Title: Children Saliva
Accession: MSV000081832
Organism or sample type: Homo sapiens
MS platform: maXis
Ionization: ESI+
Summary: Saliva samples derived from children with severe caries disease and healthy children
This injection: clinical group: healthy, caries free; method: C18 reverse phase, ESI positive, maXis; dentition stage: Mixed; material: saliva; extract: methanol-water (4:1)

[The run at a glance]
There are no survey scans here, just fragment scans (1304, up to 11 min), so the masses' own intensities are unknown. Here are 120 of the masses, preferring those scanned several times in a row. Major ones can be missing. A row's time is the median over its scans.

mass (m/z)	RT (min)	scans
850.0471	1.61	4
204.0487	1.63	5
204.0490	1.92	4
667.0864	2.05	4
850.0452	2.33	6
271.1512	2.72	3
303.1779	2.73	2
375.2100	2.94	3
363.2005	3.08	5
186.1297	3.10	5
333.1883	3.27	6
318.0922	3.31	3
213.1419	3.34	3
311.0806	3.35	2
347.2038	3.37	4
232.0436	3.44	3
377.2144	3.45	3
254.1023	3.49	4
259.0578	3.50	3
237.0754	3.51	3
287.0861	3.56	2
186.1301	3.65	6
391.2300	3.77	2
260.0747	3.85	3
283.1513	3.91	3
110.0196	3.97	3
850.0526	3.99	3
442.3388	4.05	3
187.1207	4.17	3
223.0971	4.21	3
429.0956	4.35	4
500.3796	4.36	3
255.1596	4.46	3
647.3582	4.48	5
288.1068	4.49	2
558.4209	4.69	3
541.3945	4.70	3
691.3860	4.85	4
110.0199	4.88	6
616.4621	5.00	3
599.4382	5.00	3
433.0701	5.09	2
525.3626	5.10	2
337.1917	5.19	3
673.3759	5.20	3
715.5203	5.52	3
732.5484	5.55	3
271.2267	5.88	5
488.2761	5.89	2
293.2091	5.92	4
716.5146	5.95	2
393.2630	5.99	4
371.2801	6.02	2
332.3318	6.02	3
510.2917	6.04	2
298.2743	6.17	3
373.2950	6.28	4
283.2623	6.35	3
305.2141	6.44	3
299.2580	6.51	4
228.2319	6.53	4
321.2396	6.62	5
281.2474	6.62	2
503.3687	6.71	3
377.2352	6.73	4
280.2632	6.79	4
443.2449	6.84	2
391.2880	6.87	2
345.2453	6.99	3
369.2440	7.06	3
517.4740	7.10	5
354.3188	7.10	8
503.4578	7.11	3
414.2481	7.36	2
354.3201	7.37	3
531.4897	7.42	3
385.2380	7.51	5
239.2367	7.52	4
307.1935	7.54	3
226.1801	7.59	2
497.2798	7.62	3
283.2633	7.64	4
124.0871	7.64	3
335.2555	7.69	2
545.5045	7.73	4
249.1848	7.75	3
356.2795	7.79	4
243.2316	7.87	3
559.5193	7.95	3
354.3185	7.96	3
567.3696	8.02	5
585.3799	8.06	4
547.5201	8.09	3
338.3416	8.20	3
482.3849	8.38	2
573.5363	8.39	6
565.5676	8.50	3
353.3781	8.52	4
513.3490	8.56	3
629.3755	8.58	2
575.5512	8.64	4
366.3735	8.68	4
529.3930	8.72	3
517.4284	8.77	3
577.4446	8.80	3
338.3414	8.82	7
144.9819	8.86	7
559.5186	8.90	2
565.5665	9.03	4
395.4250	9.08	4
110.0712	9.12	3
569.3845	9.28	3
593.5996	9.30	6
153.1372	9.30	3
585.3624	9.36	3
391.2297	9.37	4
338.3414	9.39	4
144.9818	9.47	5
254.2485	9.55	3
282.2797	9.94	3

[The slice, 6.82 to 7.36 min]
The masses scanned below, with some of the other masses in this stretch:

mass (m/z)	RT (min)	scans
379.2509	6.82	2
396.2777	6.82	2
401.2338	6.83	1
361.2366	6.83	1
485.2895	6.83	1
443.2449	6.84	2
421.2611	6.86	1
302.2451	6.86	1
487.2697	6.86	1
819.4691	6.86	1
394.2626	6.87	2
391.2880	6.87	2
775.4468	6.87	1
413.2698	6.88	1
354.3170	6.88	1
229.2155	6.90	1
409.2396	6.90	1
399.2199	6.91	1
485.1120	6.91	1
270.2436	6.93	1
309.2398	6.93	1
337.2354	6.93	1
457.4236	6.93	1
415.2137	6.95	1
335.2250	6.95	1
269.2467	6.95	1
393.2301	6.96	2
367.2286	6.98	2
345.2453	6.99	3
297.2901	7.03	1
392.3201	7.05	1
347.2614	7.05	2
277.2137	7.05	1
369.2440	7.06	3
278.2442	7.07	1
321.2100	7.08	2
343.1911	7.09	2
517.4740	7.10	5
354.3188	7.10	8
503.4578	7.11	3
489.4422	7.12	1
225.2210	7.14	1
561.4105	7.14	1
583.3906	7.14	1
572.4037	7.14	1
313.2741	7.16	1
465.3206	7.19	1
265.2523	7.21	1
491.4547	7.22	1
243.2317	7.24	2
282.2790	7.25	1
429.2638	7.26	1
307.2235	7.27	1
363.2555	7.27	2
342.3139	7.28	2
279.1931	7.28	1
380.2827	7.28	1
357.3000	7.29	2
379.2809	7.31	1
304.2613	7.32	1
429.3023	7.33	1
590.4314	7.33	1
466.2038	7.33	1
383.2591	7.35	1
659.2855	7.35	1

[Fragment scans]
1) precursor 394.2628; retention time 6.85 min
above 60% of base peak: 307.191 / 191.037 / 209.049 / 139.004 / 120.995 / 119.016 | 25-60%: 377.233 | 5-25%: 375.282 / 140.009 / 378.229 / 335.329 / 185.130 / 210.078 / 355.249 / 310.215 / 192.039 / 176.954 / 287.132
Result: Best ion formula, uncertain: C19H40NO5S+. Another ion of the same compound would help confirm this.

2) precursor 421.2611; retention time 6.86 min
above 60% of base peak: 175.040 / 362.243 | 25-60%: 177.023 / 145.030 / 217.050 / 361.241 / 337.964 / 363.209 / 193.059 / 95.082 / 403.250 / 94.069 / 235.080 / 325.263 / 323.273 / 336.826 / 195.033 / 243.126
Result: Neutral losses: H2O to 403.250, C2H4O2 to 361.241.

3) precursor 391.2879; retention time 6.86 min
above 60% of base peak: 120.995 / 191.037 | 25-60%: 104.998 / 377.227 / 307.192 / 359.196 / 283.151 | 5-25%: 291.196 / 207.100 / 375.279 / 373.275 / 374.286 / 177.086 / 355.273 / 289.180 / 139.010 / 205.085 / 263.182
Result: Neutral losses: H2O to 373.275. Best ion formula, uncertain: C21H43O4S+.

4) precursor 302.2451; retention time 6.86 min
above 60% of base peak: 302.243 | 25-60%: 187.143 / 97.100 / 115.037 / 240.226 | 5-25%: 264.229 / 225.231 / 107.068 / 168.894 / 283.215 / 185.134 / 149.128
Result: Ion formula C18H33NNaO+; adduct and structure open. Another ion of the same compound would help confirm this. Some main peaks are unassigned, so the spectrum may be mixed.

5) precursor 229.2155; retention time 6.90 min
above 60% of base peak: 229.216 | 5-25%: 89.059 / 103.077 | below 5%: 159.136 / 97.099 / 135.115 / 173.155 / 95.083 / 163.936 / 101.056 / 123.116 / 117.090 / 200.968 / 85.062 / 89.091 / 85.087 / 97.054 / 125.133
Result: Ion C14H29O2+, likely [M+H]+ of C14H28O2; structure open.

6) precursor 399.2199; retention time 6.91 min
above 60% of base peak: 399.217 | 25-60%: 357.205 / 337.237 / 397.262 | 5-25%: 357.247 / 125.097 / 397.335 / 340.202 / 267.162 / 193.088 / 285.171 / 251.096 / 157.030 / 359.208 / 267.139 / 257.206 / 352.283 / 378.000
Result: Best ion formula, uncertain: C19H36NaO5S+. Another ion of the same compound would help confirm this.

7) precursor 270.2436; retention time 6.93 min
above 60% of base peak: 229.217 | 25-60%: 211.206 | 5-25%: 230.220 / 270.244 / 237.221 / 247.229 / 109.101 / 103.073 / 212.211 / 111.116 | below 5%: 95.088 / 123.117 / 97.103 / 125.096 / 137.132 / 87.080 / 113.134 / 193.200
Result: Best ion formula, uncertain: C16H32NO2+.

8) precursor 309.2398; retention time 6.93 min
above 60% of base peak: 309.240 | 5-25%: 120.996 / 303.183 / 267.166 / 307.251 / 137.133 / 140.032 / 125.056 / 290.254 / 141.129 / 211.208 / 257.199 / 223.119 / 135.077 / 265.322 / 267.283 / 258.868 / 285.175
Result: Best ion formula, uncertain: C17H34NaO3+. Another ion of the same compound would help confirm this.

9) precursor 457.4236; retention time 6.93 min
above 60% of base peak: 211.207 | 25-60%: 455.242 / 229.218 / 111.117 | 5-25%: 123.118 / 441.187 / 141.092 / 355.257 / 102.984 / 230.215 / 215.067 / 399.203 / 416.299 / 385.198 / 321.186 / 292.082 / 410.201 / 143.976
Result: Comes out with scan 5, and the two masses fit one molecule, C14H28O2, as [M+H]+ there and [2M+H]+ here. So this ion is probably C28H57O4+.

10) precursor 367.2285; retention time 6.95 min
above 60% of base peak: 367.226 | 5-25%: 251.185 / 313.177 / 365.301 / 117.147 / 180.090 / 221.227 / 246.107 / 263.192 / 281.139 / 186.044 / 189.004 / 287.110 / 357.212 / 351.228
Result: Best ion formula, uncertain: C24H31O3+. This scan alone may not settle the call.

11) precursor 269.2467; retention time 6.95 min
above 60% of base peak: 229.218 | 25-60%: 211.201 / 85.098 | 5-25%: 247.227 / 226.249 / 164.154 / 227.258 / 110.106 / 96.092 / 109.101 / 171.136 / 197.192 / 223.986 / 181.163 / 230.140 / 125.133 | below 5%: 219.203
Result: Ion formula C17H33O2+; adduct and structure open. This scan alone may not settle the call. Some main peaks are unassigned, so the spectrum may be mixed.

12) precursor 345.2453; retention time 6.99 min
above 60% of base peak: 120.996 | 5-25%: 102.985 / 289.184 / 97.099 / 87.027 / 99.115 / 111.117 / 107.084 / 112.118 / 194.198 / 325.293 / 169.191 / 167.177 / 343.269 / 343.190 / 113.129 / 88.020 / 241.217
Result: Fragments with one fitting formula: 111.117 C8H15+. Candidate ion formulas, none certain: C19H37O3S+, score 0.09.

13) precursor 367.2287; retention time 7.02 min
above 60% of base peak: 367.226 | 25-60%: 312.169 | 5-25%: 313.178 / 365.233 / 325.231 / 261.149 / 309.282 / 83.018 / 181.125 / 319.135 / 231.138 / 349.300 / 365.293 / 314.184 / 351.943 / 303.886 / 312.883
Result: Best ion formula, uncertain: C24H31O3+. This scan alone may not settle the call.

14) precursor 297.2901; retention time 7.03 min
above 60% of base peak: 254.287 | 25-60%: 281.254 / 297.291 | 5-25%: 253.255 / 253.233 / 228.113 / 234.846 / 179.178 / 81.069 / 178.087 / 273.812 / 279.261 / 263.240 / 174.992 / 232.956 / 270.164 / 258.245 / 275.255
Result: Best ion formula, uncertain: C18H37N2O+. This scan alone may not settle the call. Some main peaks are unassigned, so the spectrum may be mixed.

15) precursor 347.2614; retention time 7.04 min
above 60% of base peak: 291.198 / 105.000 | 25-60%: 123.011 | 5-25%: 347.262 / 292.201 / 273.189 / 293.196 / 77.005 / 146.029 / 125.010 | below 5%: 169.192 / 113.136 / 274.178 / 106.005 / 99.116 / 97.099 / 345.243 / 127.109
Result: Neutral losses: C4H8 to 291.198. Ion C19H39O3S+, likely [M+H]+ of C19H38O3S; structure open.

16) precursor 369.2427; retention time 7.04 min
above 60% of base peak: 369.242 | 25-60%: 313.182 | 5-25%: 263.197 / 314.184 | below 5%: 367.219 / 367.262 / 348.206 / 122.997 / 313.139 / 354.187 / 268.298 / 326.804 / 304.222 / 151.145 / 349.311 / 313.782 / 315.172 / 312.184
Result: Elutes with scan 15, and the two masses fit one molecule, C19H38O3S, as [M+H]+ there and [M+Na]+ here. That would make the ion C19H38NaO3S+.

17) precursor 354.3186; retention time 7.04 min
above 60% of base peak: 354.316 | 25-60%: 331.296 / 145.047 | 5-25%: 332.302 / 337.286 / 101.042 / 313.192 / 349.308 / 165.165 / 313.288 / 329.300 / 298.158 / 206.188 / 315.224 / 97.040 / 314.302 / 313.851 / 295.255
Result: Fragments with one fitting formula: 165.165 C12H21+, 97.040 C4H5N2O+.

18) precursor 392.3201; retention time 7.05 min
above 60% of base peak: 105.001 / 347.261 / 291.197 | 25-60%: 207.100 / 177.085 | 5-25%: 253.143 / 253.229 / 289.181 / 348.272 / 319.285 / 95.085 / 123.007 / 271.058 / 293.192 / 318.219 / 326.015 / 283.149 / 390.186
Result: Neutral losses: C2H7N to 347.261. Best ion formula, uncertain: C21H46NO3S+.

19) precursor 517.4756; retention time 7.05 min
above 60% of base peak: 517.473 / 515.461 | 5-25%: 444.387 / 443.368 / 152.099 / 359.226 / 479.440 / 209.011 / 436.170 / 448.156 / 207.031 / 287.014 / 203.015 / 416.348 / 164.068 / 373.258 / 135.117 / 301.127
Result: Fragments with one fitting formula: 135.117 C10H15+.

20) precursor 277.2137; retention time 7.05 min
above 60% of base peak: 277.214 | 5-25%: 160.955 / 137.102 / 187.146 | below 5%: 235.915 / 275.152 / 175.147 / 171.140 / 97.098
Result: Ion formula C16H30NaO2+; adduct and structure open. Another ion of the same compound would help confirm this.

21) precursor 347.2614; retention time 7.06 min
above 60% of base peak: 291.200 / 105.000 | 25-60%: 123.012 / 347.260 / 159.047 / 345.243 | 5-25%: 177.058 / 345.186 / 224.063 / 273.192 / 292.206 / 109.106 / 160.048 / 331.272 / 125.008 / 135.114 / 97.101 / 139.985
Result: Neutral losses: C4H8 to 291.200. Ion C19H39O3S+, likely [M+H]+ of C19H38O3S; structure open. This scan alone may not settle the call.

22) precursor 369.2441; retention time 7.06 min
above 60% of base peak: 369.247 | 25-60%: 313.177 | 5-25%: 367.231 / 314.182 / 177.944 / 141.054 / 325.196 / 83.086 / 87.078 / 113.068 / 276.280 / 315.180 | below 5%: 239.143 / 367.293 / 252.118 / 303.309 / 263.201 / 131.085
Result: Elutes with scan 15, and the two masses fit one molecule, C19H38O3S, as [M+H]+ there and [M+Na]+ here. From this scan alone: Fragments with one fitting formula: 131.085 C10H11+, 83.086 C6H11+.

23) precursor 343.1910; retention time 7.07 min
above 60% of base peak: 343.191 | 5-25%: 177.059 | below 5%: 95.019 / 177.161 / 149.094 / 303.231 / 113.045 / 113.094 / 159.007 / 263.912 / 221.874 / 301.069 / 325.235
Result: Ion formula C16H32NaO4S+; adduct and structure open. Another ion of the same compound would help confirm this.

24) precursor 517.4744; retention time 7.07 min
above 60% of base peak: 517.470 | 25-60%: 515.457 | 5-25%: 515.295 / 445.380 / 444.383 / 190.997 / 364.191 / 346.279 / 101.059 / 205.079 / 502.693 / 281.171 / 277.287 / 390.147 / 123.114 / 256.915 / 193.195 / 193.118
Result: Candidate ion formulas, none certain: C33H61N2O2+, score 0.18.

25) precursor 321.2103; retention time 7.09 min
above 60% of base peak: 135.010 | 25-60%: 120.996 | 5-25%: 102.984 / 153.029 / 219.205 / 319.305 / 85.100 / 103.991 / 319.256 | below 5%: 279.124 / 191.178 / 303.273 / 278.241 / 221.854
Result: Candidate ion formulas, none certain: C16H33O4S+, score 0.44.

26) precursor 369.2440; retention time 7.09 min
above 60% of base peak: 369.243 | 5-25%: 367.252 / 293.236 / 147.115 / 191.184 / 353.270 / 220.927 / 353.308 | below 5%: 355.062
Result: Appears at about the same time as scan 15, and together they fit one molecule, C19H38O3S, as [M+H]+ there and [M+Na]+ here. So this ion is probably C19H38NaO3S+.

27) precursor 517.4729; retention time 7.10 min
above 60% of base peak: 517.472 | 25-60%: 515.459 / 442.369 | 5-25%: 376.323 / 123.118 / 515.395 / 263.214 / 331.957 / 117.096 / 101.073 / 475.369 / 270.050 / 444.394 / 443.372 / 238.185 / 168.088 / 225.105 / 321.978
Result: Fragments with one fitting formula: 123.118 C9H15+. Candidate ion formulas, none certain: C33H61N2O2+, score 0.12.

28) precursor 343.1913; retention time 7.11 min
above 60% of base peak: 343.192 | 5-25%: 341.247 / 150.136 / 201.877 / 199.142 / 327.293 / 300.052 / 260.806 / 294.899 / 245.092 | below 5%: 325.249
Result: Ion formula C16H32NaO4S+; adduct and structure open. Another ion of the same compound would help confirm this.

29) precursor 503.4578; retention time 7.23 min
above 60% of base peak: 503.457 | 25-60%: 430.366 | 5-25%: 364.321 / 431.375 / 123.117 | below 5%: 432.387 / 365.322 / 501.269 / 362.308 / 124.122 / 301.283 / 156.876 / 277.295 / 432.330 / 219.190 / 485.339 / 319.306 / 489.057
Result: Fragments with one fitting formula: 123.117 C9H15+. Candidate ion formulas, none certain: C32H59N2O2+, score 0.57. Top candidate: [M+H]+ of C32H58N2O2.

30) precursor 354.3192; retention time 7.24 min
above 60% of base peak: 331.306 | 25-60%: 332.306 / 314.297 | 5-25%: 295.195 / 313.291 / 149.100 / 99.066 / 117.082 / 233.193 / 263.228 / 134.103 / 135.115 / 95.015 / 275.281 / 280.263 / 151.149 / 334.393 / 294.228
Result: Fragments with one fitting formula: 151.149 C11H19+, 99.066 C3H7N4+.

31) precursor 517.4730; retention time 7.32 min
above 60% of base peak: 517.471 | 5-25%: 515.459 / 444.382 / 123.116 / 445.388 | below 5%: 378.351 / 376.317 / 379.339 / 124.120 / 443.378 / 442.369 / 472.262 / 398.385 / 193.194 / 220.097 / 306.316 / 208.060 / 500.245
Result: Candidate ion formulas, none certain: C33H61N2O2+, score 0.49.

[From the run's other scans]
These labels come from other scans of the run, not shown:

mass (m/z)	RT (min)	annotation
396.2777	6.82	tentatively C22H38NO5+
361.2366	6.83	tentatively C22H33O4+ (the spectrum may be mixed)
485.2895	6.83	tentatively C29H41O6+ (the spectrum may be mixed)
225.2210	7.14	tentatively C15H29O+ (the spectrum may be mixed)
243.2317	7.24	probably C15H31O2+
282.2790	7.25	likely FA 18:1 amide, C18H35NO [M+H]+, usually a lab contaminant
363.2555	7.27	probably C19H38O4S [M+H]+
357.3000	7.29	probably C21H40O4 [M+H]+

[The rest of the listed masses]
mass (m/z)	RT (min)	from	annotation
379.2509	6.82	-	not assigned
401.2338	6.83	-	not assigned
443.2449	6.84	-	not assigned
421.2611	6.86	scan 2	not assigned
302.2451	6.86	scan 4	probably C18H33NNaO+ (the spectrum may be mixed)
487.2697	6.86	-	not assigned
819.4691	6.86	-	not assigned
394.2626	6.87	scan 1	tentatively C19H40NO5S+
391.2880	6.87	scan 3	tentatively C21H43O4S+
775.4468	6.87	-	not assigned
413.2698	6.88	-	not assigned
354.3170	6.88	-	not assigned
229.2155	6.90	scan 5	probably C14H28O2 [M+H]+
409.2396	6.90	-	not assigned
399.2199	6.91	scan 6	tentatively C19H36NaO5S+
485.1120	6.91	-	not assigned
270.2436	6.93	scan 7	tentatively C16H32NO2+
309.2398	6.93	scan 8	tentatively C17H34NaO3+
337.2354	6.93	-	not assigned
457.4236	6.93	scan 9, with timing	probably [2M+H]+ of the molecule that gives 229.2155 (C14H28O2)
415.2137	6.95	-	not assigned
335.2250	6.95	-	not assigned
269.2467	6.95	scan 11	probably C17H33O2+ (the spectrum may be mixed)
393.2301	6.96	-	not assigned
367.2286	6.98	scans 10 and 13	tentatively C24H31O3+
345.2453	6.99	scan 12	not assigned
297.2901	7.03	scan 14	tentatively C18H37N2O+ (the spectrum may be mixed)
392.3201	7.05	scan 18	tentatively C21H46NO3S+
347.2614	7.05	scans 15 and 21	probably C19H38O3S [M+H]+
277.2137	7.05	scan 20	probably C16H30NaO2+
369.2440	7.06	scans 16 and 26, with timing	probably [M+Na]+ of the molecule that gives 347.2614 (C19H38O3S)
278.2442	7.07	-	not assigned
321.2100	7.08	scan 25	not assigned
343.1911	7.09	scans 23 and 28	probably C16H32NaO4S+
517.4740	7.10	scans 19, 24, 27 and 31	not assigned
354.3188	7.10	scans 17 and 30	not assigned
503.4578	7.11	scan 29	not assigned
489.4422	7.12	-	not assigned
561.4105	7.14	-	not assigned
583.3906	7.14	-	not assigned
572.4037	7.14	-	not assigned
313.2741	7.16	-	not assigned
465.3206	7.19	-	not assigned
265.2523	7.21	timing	probably [M+H-NH3]+ of the molecule that gives 282.2790 (likely FA 18:1 amide), usually a lab contaminant
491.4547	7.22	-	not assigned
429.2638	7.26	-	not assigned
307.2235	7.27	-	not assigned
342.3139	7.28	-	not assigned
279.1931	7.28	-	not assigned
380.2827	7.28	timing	probably [M+NH4]+ of the molecule that gives 363.2555 (C19H38O4S)
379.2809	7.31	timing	probably [M+Na]+ of the molecule that gives 357.3000 (C21H40O4)
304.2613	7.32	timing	probably [M+Na]+ of the molecule that gives 282.2790 (likely FA 18:1 amide), usually a lab contaminant
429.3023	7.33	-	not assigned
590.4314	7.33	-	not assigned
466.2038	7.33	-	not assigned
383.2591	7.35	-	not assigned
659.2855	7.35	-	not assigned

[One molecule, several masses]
- At 6.90 min, 2 masses probably come from one molecule, C14H28O2: 229.2155 [M+H]+ and 457.4236 [2M+H]+.
- At 7.05 min, 2 masses probably come from one molecule, C19H38O3S: 347.2614 [M+H]+ and 369.2440 [M+Na]+.
- At 7.25 min, 3 masses probably come from one molecule, likely FA 18:1 amide (C18H35NO), usually a lab contaminant: 282.2790 [M+H]+, 304.2613 [M+Na]+ and 265.2523 [M+H-NH3]+.
- At 7.27 min, 2 masses probably come from one molecule, C19H38O4S: 363.2555 [M+H]+ and 380.2827 [M+NH4]+.
- At 7.29 min, 2 masses probably come from one molecule, C21H40O4: 357.3000 [M+H]+ and 379.2809 [M+Na]+.